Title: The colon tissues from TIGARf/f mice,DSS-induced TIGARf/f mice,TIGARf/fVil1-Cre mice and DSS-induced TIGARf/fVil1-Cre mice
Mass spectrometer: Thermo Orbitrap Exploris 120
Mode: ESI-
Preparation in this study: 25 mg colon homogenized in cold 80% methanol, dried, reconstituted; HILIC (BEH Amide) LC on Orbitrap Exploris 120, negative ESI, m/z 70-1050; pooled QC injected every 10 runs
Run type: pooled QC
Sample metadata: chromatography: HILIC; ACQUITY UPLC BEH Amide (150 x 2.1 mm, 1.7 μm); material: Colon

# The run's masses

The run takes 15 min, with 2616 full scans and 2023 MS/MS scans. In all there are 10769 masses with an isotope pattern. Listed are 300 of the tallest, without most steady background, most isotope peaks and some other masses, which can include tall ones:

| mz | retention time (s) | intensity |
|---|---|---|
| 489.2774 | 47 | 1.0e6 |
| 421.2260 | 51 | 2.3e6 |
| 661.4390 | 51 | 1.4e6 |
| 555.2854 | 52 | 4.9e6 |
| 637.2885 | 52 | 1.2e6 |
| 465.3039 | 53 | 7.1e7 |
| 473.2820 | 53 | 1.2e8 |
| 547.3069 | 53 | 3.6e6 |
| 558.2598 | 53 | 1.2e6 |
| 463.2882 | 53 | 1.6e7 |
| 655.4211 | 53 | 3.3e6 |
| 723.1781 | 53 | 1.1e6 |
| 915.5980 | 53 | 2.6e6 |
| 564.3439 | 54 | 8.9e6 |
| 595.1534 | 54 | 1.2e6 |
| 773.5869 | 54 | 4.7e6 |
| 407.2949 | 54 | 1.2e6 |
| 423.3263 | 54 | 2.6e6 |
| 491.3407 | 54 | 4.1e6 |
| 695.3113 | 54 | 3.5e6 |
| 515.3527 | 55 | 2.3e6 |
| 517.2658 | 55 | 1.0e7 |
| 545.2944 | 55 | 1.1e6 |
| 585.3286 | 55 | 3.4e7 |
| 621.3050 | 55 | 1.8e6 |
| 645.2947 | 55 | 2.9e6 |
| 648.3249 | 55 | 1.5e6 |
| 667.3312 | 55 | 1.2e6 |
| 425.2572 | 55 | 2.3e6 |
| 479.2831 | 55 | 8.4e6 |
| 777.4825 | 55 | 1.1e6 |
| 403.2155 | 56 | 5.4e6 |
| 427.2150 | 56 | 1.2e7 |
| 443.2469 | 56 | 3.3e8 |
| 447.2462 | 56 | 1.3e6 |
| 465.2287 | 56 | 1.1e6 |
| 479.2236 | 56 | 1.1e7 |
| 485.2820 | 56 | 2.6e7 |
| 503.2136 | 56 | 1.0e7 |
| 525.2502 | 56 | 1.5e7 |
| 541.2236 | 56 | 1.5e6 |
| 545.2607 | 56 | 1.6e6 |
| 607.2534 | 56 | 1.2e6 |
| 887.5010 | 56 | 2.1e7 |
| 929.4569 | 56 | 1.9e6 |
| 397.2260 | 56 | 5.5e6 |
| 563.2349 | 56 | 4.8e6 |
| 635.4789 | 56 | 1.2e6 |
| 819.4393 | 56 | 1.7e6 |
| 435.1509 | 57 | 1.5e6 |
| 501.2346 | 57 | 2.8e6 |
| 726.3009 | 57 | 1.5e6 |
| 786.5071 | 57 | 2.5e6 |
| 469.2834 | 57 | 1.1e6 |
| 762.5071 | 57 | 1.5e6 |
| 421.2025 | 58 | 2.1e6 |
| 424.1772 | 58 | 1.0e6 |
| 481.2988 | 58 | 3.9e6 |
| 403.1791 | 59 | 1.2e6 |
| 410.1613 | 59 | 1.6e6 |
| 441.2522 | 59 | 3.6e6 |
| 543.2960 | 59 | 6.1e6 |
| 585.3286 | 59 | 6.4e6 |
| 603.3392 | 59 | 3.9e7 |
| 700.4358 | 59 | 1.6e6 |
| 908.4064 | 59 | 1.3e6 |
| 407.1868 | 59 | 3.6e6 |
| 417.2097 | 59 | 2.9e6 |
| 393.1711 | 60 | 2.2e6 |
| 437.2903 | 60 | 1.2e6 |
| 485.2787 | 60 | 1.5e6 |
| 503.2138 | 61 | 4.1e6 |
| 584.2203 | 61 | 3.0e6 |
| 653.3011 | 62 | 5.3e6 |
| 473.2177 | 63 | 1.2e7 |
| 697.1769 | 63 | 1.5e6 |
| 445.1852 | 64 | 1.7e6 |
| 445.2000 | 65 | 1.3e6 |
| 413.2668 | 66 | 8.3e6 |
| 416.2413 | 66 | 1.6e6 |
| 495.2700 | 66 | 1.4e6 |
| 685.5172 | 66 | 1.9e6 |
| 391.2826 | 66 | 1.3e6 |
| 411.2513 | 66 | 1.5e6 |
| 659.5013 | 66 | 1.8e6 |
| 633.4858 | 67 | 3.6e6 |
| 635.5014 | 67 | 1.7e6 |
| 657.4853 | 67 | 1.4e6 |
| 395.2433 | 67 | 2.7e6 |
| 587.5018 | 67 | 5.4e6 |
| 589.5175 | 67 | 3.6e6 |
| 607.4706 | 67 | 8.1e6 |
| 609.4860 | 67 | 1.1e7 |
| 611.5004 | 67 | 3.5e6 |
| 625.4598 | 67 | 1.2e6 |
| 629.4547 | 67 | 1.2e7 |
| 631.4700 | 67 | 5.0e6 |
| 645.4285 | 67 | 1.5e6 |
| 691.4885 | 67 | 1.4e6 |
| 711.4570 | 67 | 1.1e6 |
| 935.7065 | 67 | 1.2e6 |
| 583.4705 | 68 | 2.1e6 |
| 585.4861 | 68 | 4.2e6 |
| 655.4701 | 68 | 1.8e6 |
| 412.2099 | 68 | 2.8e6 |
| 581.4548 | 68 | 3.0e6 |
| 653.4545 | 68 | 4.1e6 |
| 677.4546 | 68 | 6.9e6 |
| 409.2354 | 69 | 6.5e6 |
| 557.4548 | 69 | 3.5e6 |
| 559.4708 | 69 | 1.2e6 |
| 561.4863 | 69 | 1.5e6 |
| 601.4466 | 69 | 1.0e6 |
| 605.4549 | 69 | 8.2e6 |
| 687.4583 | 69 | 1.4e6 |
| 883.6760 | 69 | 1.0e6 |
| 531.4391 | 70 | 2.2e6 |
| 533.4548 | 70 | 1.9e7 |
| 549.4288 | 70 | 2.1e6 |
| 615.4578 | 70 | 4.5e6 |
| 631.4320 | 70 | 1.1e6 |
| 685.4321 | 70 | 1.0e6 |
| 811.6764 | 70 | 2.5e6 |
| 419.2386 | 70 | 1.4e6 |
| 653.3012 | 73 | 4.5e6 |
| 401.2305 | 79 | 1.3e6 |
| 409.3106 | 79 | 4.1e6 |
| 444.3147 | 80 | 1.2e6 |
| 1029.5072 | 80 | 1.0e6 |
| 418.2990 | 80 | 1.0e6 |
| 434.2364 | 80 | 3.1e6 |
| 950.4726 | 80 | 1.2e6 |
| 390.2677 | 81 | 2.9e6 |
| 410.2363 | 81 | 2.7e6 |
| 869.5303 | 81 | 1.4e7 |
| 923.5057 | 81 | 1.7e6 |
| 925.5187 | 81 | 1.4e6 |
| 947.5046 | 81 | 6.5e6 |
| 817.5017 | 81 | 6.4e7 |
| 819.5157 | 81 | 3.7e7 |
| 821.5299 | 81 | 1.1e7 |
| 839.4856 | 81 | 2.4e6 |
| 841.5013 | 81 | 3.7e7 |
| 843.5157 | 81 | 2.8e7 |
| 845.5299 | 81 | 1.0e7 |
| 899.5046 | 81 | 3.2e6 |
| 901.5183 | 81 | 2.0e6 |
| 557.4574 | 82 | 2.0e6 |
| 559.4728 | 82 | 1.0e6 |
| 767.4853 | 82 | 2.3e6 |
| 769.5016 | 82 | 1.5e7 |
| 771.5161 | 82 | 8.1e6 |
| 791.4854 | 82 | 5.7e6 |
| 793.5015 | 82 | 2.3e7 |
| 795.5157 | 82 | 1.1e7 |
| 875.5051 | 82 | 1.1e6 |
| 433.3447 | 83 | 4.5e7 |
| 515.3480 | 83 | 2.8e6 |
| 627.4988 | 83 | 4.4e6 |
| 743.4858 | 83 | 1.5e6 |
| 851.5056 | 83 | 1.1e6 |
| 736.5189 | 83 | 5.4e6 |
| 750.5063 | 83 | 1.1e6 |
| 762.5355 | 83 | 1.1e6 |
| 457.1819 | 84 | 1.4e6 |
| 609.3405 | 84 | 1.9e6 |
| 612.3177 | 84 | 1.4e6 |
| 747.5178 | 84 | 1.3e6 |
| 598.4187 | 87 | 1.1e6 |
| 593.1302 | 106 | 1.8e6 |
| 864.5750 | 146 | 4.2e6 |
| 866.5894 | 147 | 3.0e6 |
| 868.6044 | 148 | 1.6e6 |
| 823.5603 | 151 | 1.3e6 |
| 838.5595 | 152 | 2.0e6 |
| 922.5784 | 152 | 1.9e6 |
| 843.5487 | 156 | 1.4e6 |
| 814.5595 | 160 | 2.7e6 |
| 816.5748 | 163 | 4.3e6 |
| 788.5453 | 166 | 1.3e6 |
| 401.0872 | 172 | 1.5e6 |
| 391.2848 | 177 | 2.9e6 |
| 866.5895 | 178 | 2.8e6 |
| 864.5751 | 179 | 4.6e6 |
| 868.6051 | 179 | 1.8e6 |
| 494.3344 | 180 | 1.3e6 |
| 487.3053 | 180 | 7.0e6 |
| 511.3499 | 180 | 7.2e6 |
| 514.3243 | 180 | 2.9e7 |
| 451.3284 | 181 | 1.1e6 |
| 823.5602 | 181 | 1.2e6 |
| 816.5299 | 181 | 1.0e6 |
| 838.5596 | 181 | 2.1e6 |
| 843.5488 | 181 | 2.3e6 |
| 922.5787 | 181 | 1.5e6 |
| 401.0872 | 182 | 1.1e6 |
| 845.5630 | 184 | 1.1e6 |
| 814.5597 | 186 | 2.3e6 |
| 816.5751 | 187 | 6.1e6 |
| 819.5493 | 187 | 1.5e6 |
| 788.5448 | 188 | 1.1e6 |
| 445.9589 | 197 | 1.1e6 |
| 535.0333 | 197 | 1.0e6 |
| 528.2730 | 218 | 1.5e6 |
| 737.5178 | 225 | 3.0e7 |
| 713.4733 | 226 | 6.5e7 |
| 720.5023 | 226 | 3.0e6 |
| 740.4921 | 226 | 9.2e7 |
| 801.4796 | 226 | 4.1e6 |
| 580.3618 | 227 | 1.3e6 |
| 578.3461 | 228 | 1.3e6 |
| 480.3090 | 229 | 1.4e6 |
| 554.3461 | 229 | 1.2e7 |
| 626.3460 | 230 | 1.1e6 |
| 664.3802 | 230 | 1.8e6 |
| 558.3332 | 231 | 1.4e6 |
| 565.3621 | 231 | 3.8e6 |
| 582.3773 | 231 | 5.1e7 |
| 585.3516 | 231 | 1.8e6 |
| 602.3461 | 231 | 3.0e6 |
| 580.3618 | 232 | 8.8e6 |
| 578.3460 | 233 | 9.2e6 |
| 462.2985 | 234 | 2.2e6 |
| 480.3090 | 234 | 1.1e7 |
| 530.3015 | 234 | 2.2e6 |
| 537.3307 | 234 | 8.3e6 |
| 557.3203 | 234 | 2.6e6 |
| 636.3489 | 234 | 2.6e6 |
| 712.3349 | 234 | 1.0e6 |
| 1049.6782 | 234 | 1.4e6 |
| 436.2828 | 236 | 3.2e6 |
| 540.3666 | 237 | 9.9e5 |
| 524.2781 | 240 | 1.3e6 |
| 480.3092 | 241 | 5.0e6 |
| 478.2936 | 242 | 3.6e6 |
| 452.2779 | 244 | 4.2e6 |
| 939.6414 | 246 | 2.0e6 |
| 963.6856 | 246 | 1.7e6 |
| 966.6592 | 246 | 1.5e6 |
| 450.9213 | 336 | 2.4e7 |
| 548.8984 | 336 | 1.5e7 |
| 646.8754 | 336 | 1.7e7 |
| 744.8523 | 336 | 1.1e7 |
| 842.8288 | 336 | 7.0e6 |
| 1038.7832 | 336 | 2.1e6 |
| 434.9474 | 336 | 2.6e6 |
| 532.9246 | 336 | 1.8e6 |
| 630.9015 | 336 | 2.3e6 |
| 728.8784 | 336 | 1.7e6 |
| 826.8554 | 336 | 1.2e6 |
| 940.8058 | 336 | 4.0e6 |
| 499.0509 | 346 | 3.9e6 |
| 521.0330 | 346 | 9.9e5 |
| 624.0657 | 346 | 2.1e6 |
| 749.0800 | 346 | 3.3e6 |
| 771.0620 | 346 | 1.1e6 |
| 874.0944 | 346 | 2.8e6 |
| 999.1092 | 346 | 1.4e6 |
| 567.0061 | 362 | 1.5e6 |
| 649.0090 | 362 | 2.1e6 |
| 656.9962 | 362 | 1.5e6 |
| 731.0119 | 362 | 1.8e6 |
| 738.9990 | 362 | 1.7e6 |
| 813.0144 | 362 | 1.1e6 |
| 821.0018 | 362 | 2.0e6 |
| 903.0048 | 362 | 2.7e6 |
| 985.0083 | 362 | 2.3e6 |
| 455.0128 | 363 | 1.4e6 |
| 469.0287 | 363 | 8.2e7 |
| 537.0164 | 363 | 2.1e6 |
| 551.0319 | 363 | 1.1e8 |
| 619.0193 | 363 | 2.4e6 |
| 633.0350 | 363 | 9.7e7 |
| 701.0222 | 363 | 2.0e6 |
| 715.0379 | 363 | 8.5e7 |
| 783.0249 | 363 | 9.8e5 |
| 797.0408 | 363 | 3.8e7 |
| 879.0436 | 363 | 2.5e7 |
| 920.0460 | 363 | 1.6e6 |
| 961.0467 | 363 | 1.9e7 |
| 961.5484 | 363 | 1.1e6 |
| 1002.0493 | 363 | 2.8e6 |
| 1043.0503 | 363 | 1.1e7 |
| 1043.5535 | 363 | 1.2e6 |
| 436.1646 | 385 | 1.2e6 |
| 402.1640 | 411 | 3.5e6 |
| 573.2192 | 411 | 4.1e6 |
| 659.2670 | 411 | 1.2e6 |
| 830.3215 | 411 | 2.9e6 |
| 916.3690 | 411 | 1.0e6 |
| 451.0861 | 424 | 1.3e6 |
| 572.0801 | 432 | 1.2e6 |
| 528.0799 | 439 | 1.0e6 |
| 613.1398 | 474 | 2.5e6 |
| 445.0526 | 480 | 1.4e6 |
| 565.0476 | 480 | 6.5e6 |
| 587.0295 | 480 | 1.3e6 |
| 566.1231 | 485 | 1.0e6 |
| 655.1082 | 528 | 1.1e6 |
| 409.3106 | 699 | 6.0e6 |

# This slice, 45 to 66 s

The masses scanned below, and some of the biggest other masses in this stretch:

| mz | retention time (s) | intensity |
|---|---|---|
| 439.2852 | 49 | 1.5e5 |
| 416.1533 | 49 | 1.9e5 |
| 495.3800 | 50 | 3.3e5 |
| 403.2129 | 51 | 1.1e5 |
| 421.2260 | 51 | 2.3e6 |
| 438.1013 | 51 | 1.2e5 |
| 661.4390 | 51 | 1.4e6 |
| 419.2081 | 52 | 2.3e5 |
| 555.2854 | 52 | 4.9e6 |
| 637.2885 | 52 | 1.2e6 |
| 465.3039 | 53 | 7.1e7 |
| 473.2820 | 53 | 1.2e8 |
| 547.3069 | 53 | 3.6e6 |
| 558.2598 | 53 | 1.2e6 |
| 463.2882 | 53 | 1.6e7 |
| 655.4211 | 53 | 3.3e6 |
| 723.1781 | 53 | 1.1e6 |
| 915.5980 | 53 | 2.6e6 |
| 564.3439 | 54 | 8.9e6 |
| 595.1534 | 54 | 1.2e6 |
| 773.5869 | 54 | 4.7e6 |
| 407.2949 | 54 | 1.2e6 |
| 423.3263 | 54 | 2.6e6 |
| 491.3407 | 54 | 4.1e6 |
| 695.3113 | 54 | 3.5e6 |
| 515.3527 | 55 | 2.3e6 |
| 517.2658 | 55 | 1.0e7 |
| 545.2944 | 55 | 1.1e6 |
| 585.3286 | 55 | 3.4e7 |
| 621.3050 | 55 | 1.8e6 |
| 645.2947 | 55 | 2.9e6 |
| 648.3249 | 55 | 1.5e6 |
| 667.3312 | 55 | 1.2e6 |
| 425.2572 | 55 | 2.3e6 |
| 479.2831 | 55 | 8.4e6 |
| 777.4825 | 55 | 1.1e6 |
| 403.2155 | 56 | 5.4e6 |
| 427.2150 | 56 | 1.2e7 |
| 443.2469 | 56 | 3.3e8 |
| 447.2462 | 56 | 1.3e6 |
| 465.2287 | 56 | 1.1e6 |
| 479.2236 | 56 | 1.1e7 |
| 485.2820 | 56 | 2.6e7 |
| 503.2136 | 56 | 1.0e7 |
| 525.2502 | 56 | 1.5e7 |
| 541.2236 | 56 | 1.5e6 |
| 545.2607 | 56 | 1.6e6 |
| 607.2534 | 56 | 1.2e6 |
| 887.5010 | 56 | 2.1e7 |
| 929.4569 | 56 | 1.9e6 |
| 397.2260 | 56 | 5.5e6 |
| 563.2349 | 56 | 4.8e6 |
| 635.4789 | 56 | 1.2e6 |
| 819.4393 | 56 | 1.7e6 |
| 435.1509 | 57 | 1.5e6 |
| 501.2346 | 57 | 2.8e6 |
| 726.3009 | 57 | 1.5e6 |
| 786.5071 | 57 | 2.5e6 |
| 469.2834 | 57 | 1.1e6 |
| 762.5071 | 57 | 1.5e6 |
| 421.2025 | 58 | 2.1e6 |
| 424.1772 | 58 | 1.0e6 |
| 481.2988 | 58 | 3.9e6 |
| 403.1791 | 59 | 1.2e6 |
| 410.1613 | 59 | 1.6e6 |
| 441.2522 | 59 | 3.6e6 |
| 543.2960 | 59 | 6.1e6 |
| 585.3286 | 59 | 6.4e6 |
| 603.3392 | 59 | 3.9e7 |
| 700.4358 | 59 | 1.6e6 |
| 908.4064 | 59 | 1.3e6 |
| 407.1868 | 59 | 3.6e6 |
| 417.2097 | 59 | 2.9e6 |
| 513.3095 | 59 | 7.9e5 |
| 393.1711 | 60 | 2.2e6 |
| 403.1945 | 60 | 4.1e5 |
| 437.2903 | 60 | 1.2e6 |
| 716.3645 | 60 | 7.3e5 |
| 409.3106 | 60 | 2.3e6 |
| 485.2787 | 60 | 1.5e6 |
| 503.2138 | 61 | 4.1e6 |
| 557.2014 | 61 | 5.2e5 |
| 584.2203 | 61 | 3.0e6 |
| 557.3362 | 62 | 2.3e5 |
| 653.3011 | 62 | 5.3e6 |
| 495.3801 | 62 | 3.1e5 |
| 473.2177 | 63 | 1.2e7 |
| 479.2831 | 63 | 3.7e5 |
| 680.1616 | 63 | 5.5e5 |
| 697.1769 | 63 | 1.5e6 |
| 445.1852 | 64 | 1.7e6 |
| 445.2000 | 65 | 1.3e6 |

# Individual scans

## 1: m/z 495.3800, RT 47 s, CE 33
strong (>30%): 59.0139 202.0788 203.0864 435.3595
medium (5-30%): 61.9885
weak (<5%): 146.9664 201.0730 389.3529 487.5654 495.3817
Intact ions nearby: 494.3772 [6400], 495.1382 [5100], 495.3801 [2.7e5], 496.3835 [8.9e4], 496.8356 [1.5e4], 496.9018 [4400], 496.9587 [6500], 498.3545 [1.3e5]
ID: Losses from the precursor: C2H4O2 to 435.3595. Small ions: 59.0139 C2H3O2-.

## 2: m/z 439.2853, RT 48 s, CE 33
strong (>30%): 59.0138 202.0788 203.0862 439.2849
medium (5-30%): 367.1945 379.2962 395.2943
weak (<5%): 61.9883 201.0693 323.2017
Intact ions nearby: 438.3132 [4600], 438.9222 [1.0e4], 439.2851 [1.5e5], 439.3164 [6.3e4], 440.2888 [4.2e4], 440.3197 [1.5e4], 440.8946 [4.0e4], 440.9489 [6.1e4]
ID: C28H39O4- fits the precursor's mass; [M-H]- of C28H40O4. Structure not assigned.
Peaks:
- 439.2849 = C28H39O4- precursor
- 395.2943 = C27H39O2- (CO2 lost)
- 323.2017 = C22H27O2- (C6H12O2 lost)
- 59.0138 = C2H3O2-

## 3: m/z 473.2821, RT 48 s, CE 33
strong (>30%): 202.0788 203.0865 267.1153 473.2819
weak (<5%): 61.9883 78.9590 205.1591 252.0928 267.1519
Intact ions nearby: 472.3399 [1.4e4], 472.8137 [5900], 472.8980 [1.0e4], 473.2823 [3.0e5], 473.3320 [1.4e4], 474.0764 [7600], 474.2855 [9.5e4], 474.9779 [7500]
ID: Ion C28H42O4P-, likely [M-H]- of C28H43O4P; structure open. A better scan would help confirm this. (p = 0.90).
Peaks:
- 473.2819 = C28H42O4P- precursor
- 267.1153 = C14H20O3P-
- 205.1591 = C14H21O-
- 78.9590 = O3P-
Ranked candidates for C28H43O4P [M-H]-:
- bis(2,4-ditert-butylphenyl) hydrogen phosphate, CC(C)(C)c1ccc(OP(=O)(O)Oc2ccc(C(C)(C)C)cc2C(C)(C)C)c(C(C)(C)C)c1: 21%
- bis(3,5-ditert-butyl-4-hydroxyphenyl)phosphinic acid, CC(C)(C)c1cc(P(=O)(O)c2cc(C(C)(C)C)c(O)c(C(C)(C)C)c2)cc(C(C)(C)C)c1O: 20%
- bis(3,5-ditert-butylphenyl) hydrogen phosphate, CC(C)(C)c1cc(OP(=O)(O)Oc2cc(C(C)(C)C)cc(C(C)(C)C)c2)cc(C(C)(C)C)c1: 8%
- CC(C)(C)CC(C)(C)c1ccc(OP(=O)(O)Oc2ccc(C(C)(C)CC(C)(C)C)cc2)cc1: 6%
- other: 45%

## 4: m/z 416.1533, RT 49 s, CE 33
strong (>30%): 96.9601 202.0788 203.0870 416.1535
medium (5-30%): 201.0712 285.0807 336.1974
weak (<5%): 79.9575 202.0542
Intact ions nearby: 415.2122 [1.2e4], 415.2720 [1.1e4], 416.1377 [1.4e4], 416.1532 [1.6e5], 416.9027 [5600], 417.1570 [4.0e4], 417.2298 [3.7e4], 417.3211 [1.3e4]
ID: Losses from the precursor: SO3 to 336.1974. Ranked ion formulas (unconfirmed): C22H26NO5S-, score 0.87. The first would be C22H27NO5S as [M-H]-. If C22H26NO5S-: fragments: 336.1974 C22H26NO2-, 285.0807 C13H17O5S-, 96.9601 HO4S-.

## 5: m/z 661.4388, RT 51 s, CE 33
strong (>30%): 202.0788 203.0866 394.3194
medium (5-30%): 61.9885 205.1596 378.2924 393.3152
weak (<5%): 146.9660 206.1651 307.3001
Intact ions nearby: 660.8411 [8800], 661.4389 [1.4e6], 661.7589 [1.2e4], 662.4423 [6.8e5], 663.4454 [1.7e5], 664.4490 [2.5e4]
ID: Ranked ion formulas (unconfirmed): C44H57N2O3-, score 0.09.

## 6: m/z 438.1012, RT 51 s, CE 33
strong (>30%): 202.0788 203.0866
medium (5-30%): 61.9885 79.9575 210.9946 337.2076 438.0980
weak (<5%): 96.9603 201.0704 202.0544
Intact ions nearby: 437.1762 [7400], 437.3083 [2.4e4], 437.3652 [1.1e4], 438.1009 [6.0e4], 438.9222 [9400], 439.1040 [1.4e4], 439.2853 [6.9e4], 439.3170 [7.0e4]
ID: Ranked ion formulas (unconfirmed): C23H20NO6S-, score 0.75. The first would be C23H21NO6S as [M-H]-.

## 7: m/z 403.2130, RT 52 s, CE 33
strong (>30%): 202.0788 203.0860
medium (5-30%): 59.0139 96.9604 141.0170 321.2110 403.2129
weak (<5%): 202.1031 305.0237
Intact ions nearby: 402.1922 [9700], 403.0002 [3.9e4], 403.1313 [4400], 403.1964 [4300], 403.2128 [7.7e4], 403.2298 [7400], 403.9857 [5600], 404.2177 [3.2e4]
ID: Ion formula probably C18H36NaO6S-. Another ion of the same compound would help confirm this.

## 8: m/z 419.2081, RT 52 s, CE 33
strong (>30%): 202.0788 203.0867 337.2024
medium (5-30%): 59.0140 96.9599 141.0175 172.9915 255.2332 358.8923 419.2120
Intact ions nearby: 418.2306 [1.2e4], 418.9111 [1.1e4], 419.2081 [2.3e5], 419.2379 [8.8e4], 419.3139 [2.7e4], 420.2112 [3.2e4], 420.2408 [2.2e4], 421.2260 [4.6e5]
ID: Composition C18H36NaO7S-; not identified further. Another ion of the same compound would help confirm this.

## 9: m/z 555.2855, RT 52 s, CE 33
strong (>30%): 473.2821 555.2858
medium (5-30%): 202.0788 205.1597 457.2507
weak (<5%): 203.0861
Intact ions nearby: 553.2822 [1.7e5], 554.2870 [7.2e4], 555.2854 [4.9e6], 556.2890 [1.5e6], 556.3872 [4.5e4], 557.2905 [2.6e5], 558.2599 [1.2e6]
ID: Elutes with scan 3, and together they fit one molecule, C28H43O4P, as [M-H]- there and [M-H+CH3COONa]- here. Without that clue: Ranked ion formulas (unconfirmed): C34H39N2O5-, score 0.21.

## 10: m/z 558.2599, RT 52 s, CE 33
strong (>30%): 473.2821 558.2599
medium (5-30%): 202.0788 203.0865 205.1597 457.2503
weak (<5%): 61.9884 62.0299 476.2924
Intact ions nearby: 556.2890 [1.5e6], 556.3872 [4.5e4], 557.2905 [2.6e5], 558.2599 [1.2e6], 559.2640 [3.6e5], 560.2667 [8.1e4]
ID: Ranked ion formulas (unconfirmed): C30H38F2N3O3S-, score 0.48.

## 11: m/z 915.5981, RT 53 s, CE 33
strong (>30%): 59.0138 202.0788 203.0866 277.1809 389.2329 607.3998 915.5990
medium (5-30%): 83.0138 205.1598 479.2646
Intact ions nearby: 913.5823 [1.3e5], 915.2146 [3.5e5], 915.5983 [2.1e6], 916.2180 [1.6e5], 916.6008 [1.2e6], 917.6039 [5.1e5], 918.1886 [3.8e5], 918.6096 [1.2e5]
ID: Tentatively CC(C)(C)c1cc(CCC(=O)OCC(CO)(COC(=O)CCc2cc(C(C)(C)C)c(O)c(C(C)(C)C)c2)COC(=O)CCc2cc(C(C)(C)C)c(O)c(C(C)(C)C)c2)cc(C(C)(C)C)c1O (C56H84O10, [M-H]-). (p = 0.55). Class: Benzene and substituted derivatives.
Peaks:
- 915.5990 = C56H83O10- precursor
- 607.3998 = C38H55O6-
- 479.2646 = C26H39O8-
- 389.2329 = C23H33O5-
- 277.1809 = C17H25O3-
- 205.1598 = C14H21O-
- 83.0138 = C4H3O2-
- 59.0138 = C2H3O2-
Ranked candidates for C56H84O10 [M-H]-:
- CC(C)(C)c1cc(CCC(=O)OCC(CO)(COC(=O)CCc2cc(C(C)(C)C)c(O)c(C(C)(C)C)c2)COC(=O)CCc2cc(C(C)(C)C)c(O)c(C(C)(C)C)c2)cc(C(C)(C)C)c1O: 55%
- other: 45%

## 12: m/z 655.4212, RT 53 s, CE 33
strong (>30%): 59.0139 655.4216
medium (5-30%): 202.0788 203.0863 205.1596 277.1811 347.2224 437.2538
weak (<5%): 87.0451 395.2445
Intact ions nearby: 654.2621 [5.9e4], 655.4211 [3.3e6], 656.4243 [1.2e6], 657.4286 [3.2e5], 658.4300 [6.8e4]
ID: Tentatively CC(C)(C)c1cc(CCC(=O)OCC(CO)(CO)COC(=O)CCc2cc(C(C)(C)C)c(O)c(C(C)(C)C)c2)cc(C(C)(C)C)c1O (C39H60O8, [M-H]-). (p = 0.69). Class: Benzene and substituted derivatives.
Peaks:
- 655.4216 = C39H59O8- precursor
- 437.2538 = C24H37O7-
- 395.2445 = C22H35O6-
- 347.2224 = C21H31O4-
- 277.1811 = C17H25O3-
- 205.1596 = C14H21O-
- 87.0451 = C4H7O2-
- 59.0139 = C2H3O2-
Ranked candidates for C39H60O8 [M-H]-:
- CC(C)(C)c1cc(CCC(=O)OCC(CO)(CO)COC(=O)CCc2cc(C(C)(C)C)c(O)c(C(C)(C)C)c2)cc(C(C)(C)C)c1O: 69%
- other: 31%

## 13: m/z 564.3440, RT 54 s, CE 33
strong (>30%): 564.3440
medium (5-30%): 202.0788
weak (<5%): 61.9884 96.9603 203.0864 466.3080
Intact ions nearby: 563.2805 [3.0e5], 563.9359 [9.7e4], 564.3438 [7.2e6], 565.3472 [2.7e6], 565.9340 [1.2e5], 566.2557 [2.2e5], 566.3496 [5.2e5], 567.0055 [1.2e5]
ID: Ranked ion formulas (unconfirmed): C33H46N3O5-, score 0.47.

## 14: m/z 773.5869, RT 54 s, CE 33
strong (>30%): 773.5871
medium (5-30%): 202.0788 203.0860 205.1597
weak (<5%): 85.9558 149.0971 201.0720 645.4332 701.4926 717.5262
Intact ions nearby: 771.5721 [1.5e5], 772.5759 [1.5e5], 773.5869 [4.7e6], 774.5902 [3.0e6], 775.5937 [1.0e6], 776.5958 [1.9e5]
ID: Tentatively Irganox 1330, Cc1c(Cc2cc(C(C)(C)C)c(O)c(C(C)(C)C)c2)c(C)c(Cc2cc(C(C)(C)C)c(O)c(C(C)(C)C)c2)c(C)c1Cc1cc(C(C)(C)C)c(O)c(C(C)(C)C)c1 or a related isomer (C54H78O3, [M-H]-). (p = 0.59). Class: Benzene and substituted derivatives.
Peaks:
- 773.5871 = C54H77O3- precursor
- 717.5262 = C50H69O3- (C4H8 lost)
- 701.4926 = C49H65O3- (C5H12 lost)
- 205.1597 = C14H21O-
- 149.0971 = C10H13O-
Ranked candidates for C54H78O3 [M-H]-:
- Irganox 1330, Cc1c(Cc2cc(C(C)(C)C)c(O)c(C(C)(C)C)c2)c(C)c(Cc2cc(C(C)(C)C)c(O)c(C(C)(C)C)c2)c(C)c1Cc1cc(C(C)(C)C)c(O)c(C(C)(C)C)c1: 40%
- Cc1c(Cc2cc(C(C)(C)C)c(O)cc2C(C)(C)C)c(C)c(Cc2cc(C(C)(C)C)c(O)cc2C(C)(C)C)c(C)c1Cc1cc(C(C)(C)C)c(O)cc1C(C)(C)C: 6%
- other: 54%

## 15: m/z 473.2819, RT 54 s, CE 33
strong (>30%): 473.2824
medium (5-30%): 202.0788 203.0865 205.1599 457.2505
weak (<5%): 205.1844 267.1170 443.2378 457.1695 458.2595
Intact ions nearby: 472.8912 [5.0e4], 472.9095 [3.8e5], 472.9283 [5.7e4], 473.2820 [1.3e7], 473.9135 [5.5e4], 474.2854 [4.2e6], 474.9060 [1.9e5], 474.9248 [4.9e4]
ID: Ion C28H42O4P-, likely [M-H]- of C28H43O4P; structure open. (p = 0.96).
Peaks:
- 473.2824 = C28H42O4P- precursor
- 457.2505 = C27H38O4P- (CH4 lost)
- 205.1599 = C14H21O-
Ranked candidates for C28H43O4P [M-H]-:
- bis(2,4-ditert-butylphenyl) hydrogen phosphate, CC(C)(C)c1ccc(OP(=O)(O)Oc2ccc(C(C)(C)C)cc2C(C)(C)C)c(C(C)(C)C)c1: 24%
- bis(3,5-ditert-butyl-4-hydroxyphenyl)phosphinic acid, CC(C)(C)c1cc(P(=O)(O)c2cc(C(C)(C)C)c(O)c(C(C)(C)C)c2)cc(C(C)(C)C)c1O: 22%
- bis(3,5-ditert-butylphenyl) hydrogen phosphate, CC(C)(C)c1cc(OP(=O)(O)Oc2cc(C(C)(C)C)cc(C(C)(C)C)c2)cc(C(C)(C)C)c1: 9%
- CC(C)(C)CC(C)(C)c1ccc(OP(=O)(O)Oc2ccc(C(C)(C)CC(C)(C)C)cc2)cc1: 6%
- other: 39%

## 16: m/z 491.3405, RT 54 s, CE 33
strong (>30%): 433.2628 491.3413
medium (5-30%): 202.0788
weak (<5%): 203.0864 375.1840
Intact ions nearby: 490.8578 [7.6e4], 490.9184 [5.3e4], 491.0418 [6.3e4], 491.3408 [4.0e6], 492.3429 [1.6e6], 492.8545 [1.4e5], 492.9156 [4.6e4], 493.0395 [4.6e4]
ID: Ranked ion formulas (unconfirmed): C26H51O6S-, score 0.20.

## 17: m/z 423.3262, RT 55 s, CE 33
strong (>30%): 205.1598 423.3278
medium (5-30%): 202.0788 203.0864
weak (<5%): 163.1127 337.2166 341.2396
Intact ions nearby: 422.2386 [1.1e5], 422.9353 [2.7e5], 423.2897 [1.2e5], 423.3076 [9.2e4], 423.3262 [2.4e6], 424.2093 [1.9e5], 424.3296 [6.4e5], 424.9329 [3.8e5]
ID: Ion C29H43O2-, likely [M-H]- of C29H44O2; structure open. (p = 0.91). Class: Benzene and substituted derivatives.
Peaks:
- 423.3278 = C29H43O2- precursor
- 337.2166 = C23H29O2- (C6H14 lost)
- 205.1598 = C14H21O-
- 163.1127 = C11H15O-
Ranked candidates for C29H44O2 [M-H]-:
- CC(C)(C)c1cc(Cc2cc(C(C)(C)C)cc(C(C)(C)C)c2O)c(O)c(C(C)(C)C)c1: 19%
- Antioxidant 702, CC(C)(C)c1cc(Cc2cc(C(C)(C)C)c(O)c(C(C)(C)C)c2)cc(C(C)(C)C)c1O: 14%
- CC(C)Cc1cc(Cc2cc(CC(C)C)c(O)cc2CC(C)C)c(CC(C)C)cc1O: 10%
- CC(C)(C)CC(C)(C)c1ccc(O)c(Cc2cc(C(C)(C)CC(C)(C)C)ccc2O)c1: 9%
- CC(C)(C)c1cc(Cc2cc(C(C)(C)C)c(O)cc2C(C)(C)C)c(C(C)(C)C)cc1O: 8%
- other: 40%

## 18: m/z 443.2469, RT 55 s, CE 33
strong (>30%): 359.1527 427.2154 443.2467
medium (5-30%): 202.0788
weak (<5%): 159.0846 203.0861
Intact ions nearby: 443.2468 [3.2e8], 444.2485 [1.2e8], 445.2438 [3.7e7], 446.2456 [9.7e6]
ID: Precursor ion composition C23H39O6S-; no structure assigned.
Peaks:
- 443.2467 = C23H39O6S- precursor
- 427.2154 = C22H35O6S- (CH4 lost)
- 359.1527 = C17H27O6S- (C6H12 lost)

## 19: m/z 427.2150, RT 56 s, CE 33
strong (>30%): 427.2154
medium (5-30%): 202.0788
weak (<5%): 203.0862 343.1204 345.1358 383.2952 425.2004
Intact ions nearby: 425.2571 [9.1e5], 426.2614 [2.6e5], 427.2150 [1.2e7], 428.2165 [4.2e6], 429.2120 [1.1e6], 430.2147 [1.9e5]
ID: Elutes with scan 18, which has this ion among its fragments, so it may be a piece formed before the scan. From this scan alone: The ion is best explained as C23H28FN4O3-.
Peaks:
- 427.2154 = C23H28FN4O3- precursor
- 345.1358 = C17H18FN4O3- (C6H10 lost)
- 343.1204 = C17H16FN4O3- (C6H12 lost)

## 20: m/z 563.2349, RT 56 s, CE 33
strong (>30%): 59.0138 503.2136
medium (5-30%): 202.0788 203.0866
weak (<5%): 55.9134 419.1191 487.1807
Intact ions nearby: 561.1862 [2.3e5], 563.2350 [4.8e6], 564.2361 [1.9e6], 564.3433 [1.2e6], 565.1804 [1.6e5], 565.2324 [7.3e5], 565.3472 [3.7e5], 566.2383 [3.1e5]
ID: Ion formula probably C25H39O14-. (p = 0.51).
Peaks:
- 503.2136 = C23H35O12- (C2H4O2 lost)
- 419.1191 = C17H23O12- (C8H16O2 lost)
- 59.0138 = C2H3O2-

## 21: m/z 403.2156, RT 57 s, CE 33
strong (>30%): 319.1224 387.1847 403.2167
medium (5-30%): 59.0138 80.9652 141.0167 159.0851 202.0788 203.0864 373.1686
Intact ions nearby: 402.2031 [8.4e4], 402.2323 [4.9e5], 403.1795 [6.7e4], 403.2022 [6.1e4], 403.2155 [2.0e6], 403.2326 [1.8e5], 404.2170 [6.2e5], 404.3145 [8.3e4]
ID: Small ions: 59.0138 C2H3O2-. Ranked ion formulas (unconfirmed): C22H32N2O3P-, score 0.22; C20H35O6S-, score 0.22.

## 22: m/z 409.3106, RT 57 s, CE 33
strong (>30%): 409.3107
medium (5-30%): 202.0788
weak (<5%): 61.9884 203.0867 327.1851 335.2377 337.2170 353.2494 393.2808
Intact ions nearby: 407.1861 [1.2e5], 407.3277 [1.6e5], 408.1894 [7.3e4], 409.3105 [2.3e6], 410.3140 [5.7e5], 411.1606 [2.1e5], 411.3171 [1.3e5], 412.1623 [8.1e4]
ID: Ion C28H41O2-, likely [M-H]- of C28H42O2; structure open. (p = 0.71). Class: Benzene and substituted derivatives.
Peaks:
- 409.3107 = C28H41O2- precursor
- 393.2808 = C27H37O2- (CH4 lost)
- 353.2494 = C24H33O2- (C4H8 lost)
- 337.2170 = C23H29O2- (C5H12 lost)
- 335.2377 = C24H31O- (C4H10O lost)
Ranked candidates for C28H42O2 [M-H]-:
- 2,6-ditert-butyl-4-(3,5-ditert-butyl-4-hydroxyphenyl)phenol, CC(C)(C)c1cc(-c2cc(C(C)(C)C)c(O)c(C(C)(C)C)c2)cc(C(C)(C)C)c1O: 31%
- 2,4-ditert-butyl-6-(3,5-ditert-butyl-2-hydroxyphenyl)phenol, CC(C)(C)c1cc(-c2cc(C(C)(C)C)cc(C(C)(C)C)c2O)c(O)c(C(C)(C)C)c1: 9%
- other: 60%

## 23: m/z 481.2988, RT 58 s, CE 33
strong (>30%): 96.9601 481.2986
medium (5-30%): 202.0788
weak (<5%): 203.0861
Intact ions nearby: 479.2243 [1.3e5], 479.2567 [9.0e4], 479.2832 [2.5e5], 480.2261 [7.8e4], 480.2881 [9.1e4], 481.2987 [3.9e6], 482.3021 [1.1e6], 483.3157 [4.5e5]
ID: Tentatively larsucosterol, CC(CCCC(C)(C)O)C1CCC2C3CC=C4CC(OS(=O)(=O)O)CCC4(C)C3CCC12C or a related isomer (C27H46O5S, [M-H]-). (p = 0.51).
Peaks:
- 481.2986 = C27H45O5S- precursor
- 96.9601 = HO4S-
Ranked candidates for C27H46O5S [M-H]-:
- larsucosterol, CC(CCCC(C)(C)O)C1CCC2C3CC=C4CC(OS(=O)(=O)O)CCC4(C)C3CCC12C: 37%
- hydroxycholesterol 24-sulfate, CC(C)C(CCC(C)C1CCC2C3CC=C4CC(O)CCC4(C)C3CCC12C)OS(=O)(=O)O: 9%
- hydroxycholesterol 3-sulfate, CC(C)C(O)CCC(C)C1CCC2C3CC=C4CC(OS(=O)(=O)O)CCC4(C)C3CCC12C: 6%
- CC(CCCC(C)C1CCC2C3CC=C4CCCCC4(C)C3CCC12C)C(O)OS(=O)(=O)O: 3%
- other: 45%

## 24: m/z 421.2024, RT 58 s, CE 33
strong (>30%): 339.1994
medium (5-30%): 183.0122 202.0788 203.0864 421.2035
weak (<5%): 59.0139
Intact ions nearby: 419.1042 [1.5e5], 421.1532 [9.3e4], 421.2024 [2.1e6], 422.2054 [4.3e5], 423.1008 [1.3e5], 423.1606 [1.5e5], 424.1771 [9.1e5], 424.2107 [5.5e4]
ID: Unassigned.

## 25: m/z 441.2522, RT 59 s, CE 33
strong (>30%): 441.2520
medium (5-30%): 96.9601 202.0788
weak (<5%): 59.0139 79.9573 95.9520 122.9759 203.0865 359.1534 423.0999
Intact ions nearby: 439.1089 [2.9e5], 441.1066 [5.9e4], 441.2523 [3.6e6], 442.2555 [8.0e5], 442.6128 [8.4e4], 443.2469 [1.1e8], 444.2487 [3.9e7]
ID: Composition C20H41O8S-; not identified further. (p = 1.00). Class: Organic sulfuric acids and derivatives.
Peaks:
- 441.2520 = C20H41O8S- precursor
- 122.9759 = C2H3O4S-
- 96.9601 = HO4S-
- 59.0139 = C2H3O2-

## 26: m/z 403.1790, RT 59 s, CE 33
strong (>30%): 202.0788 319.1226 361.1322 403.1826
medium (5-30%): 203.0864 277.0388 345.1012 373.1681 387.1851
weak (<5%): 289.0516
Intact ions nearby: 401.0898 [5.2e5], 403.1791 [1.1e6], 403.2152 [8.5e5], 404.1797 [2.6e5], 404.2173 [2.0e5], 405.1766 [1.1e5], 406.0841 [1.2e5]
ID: Losses from the precursor: CH2O to 373.1681, C3H6 to 361.1322. Ranked ion formulas (unconfirmed): C19H31O7S-, score 0.73. The first would be C19H32O7S as [M-H]-. If C19H31O7S-: assigned product ions: 373.1681 C18H29O6S-, 361.1322 C16H25O7S-, 345.1012 C15H21O7S-, 319.1226 C14H23O6S-, 277.0388 C10H13O7S-.

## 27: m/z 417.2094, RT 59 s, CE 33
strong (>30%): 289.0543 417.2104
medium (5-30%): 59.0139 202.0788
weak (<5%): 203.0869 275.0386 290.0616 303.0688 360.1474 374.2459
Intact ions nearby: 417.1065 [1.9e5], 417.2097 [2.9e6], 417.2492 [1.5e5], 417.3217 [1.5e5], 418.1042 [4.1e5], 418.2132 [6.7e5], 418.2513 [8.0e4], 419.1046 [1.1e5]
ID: Small ions: 59.0139 C2H3O2-. Ranked ion formulas (unconfirmed): C24H33O4S-, score 0.28.

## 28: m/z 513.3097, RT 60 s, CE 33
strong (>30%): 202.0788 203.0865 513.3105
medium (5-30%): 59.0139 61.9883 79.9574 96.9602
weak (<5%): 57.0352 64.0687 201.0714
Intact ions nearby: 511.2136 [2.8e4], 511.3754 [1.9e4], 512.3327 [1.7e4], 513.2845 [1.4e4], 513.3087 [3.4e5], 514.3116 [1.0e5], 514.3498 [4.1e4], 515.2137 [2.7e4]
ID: Small ions: 59.0139 C2H3O2-. Ranked ion formulas (unconfirmed): C24H49O9S-, score 0.22.

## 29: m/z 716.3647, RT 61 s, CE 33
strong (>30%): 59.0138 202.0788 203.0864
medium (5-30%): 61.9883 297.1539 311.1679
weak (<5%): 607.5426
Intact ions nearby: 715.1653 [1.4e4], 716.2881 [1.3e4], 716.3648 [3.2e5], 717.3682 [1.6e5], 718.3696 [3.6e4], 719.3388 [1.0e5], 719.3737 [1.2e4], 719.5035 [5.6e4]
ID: Small ions: 59.0138 C2H3O2-. Ranked ion formulas (unconfirmed): C38H54NO12-, score 0.76. The first would be C38H55NO12 as [M-H]-.

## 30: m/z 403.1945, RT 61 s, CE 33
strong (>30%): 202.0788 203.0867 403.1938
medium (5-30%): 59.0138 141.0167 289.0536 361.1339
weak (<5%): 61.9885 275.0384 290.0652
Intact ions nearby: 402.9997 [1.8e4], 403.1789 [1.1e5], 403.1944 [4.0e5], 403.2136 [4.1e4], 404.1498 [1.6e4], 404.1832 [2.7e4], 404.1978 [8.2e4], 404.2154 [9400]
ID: Small ions: 59.0138 C2H3O2-. Ranked ion formulas (unconfirmed): C23H31O4S-, score 0.41.

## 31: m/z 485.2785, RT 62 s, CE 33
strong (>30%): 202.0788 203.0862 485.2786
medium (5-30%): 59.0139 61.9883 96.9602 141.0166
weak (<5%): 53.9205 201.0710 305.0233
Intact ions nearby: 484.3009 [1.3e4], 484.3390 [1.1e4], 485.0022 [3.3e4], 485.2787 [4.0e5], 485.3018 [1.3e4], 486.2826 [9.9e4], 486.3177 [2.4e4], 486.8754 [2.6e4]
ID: Small ions: 59.0139 C2H3O2-. Ranked ion formulas (unconfirmed): C22H45O9S-, score 0.27.

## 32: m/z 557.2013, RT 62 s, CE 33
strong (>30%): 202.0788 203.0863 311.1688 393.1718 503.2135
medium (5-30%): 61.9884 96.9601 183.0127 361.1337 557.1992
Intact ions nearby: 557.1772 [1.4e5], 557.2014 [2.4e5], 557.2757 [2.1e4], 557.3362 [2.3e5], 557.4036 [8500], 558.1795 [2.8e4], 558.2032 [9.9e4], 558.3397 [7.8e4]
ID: Not annotated. The spectrum may be mixed.

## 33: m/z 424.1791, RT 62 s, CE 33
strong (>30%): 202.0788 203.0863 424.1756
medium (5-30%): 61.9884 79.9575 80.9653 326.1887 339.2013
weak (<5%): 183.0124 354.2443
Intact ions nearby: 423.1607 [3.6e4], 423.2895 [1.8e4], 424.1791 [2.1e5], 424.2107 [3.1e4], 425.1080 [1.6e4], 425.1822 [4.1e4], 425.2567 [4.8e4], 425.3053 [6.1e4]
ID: Ranked ion formulas (unconfirmed): C21H30NO6S-, score 0.26.

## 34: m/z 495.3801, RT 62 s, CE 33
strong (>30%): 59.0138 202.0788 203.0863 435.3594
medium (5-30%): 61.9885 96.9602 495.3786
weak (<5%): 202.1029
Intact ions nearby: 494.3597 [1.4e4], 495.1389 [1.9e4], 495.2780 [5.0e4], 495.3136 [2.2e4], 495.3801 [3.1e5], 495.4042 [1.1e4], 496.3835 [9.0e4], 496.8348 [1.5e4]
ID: Losses from the precursor: C2H4O2 to 435.3594. Small ions: 59.0138 C2H3O2-.

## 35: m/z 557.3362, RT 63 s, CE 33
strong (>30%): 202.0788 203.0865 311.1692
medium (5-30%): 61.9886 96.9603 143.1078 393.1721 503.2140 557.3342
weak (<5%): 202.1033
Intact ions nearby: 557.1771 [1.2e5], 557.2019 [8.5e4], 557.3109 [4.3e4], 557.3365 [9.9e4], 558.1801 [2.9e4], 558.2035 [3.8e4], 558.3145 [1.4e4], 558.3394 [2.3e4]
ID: Small ions: 143.1078 C8H15O2-. Ranked ion formulas (unconfirmed): C27H49N4O6S-, score 0.23. The spectrum may be mixed.

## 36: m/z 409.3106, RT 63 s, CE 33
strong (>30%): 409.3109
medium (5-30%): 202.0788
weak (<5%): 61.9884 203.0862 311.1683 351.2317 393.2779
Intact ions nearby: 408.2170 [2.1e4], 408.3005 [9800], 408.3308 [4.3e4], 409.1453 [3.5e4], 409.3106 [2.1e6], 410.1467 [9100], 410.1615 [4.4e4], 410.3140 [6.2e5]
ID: Ion C28H41O2-, likely [M-H]- of C28H42O2; structure open.

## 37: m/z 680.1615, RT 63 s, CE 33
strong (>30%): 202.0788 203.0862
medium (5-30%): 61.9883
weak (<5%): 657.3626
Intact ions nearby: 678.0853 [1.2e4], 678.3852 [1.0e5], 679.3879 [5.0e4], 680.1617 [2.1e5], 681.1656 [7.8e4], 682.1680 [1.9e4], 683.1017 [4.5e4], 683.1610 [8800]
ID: Ranked ion formulas (unconfirmed): C33H30NO15-, score 0.68.

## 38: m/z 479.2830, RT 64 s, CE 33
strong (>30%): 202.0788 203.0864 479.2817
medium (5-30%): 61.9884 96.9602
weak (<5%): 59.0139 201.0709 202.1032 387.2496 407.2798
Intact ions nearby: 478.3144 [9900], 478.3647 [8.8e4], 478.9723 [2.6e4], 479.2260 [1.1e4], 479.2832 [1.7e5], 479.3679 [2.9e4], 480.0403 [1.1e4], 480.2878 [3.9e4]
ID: Ranked ion formulas (unconfirmed): C27H43O5S-, score 0.22.

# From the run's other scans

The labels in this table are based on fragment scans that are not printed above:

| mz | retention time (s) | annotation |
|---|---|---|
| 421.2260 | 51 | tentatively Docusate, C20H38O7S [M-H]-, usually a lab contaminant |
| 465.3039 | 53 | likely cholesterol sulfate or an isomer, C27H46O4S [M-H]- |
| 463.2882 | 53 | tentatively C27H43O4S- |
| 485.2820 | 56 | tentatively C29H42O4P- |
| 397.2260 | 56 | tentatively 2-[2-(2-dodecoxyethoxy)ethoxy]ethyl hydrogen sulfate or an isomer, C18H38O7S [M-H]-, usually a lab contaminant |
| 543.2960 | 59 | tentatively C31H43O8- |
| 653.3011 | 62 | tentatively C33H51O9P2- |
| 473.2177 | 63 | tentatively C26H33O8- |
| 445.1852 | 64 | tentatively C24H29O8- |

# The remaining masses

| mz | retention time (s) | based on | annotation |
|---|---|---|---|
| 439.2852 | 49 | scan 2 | probably C28H40O4 [M-H]- |
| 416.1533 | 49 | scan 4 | no label |
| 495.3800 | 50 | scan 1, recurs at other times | no label (perhaps background, or a peak's tail) |
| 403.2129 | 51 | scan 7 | tentatively C18H36NaO6S- |
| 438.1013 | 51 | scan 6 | no label |
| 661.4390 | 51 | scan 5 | no label |
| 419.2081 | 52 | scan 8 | probably C18H36NaO7S- |
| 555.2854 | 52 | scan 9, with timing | probably [M-H+CH3COONa]- of the molecule that gives 473.2820 (C28H43O4P) |
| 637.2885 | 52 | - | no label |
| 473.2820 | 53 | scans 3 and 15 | probably C28H43O4P [M-H]- |
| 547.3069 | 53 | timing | probably [M-H+CH3COONa]- of the molecule that gives 465.3039 (likely cholesterol sulfate or an isomer) |
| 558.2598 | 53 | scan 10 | no label |
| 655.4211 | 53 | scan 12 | tentatively CC(C)(C)c1cc(CCC(=O)OCC(CO)(CO)COC(=O)CCc2cc(C(C)(C)C)c(O)c(C(C)(C)C)c2)cc(C(C)(C)C)c1O, C39H60O8 [M-H]-, usually a lab contaminant |
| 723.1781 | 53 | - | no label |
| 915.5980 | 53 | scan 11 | tentatively CC(C)(C)c1cc(CCC(=O)OCC(CO)(COC(=O)CCc2cc(C(C)(C)C)c(O)c(C(C)(C)C)c2)COC(=O)CCc2cc(C(C)(C)C)c(O)c(C(C)(C)C)c2)cc(C(C)(C)C)c1O, C56H84O10 [M-H]-, usually a lab contaminant |
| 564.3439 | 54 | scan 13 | no label |
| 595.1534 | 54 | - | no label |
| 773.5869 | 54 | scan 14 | tentatively Irganox 1330 or an isomer, C54H78O3 [M-H]-, usually a lab contaminant |
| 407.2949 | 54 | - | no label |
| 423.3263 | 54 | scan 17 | probably C29H44O2 [M-H]- |
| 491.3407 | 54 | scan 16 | no label |
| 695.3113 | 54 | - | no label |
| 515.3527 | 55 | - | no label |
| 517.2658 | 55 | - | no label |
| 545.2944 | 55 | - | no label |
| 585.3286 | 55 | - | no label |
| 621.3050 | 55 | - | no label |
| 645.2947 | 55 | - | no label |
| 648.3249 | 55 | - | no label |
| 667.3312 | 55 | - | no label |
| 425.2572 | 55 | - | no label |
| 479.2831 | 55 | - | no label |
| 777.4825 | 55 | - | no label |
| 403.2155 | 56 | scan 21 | no label |
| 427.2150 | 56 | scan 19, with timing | C23H28FN4O3-, probably an in-source fragment of the molecule that gives 443.2469 (C23H40O6S) |
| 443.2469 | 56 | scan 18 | C23H39O6S-, which with 479.2236, 465.2287, 525.2502, 887.5010 and 427.2150 fits [M-H]- of C23H40O6S |
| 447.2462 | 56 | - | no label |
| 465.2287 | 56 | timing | probably [M+Na-2H]- of the molecule that gives 443.2469 (C23H40O6S) |
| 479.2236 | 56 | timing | probably [M+Cl]- of the molecule that gives 443.2469 (C23H40O6S) |
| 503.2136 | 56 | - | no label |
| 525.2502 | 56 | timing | probably [M-H+CH3COONa]- of the molecule that gives 443.2469 (C23H40O6S) |
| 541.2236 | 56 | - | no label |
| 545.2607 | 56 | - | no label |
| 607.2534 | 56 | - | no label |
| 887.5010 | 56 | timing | probably [2M-H]- of the molecule that gives 443.2469 (C23H40O6S) |
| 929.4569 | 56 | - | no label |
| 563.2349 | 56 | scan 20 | tentatively C25H39O14- |
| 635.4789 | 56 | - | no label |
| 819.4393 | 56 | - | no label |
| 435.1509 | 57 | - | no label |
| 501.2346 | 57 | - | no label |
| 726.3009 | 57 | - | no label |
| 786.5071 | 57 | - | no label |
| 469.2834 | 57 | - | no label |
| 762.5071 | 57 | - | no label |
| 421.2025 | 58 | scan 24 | no label |
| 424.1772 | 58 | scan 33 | no label |
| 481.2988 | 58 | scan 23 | tentatively larsucosterol or an isomer, C27H46O5S [M-H]- |
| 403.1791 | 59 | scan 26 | no label |
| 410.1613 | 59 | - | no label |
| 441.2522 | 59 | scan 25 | C20H41O8S- |
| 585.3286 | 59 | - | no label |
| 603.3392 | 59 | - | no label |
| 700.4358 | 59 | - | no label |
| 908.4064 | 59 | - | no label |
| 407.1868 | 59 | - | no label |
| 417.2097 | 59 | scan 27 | no label |
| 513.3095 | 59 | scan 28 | no label |
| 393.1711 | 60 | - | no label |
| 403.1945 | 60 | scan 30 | no label |
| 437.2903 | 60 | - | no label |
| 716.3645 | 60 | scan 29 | no label |
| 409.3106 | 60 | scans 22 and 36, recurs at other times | probably C28H42O2 [M-H]- (perhaps background, or a peak's tail) |
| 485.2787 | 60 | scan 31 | no label |
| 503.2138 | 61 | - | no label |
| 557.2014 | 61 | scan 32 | no label |
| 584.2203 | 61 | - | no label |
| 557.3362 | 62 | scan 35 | no label |
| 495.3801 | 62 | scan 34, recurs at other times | no label (perhaps background, or a peak's tail) |
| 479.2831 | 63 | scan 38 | no label |
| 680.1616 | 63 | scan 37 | no label |
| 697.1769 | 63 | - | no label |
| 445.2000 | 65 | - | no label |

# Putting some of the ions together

- At 53 s, 2 masses probably come from one molecule, likely cholesterol sulfate or an isomer (C27H46O4S): 465.3039 [M-H]- and 547.3069 [M-H+CH3COONa]-.
- At 53 s, 2 masses probably come from one molecule, C28H43O4P: 473.2820 [M-H]- and 555.2854 [M-H+CH3COONa]-.
- At 56 s, 6 masses probably come from one molecule, C23H40O6S: 443.2469 [M-H]-, 479.2236 [M+Cl]-, 465.2287 [M+Na-2H]-, 525.2502 [M-H+CH3COONa]-, 887.5010 [2M-H]- and 427.2150 fragment.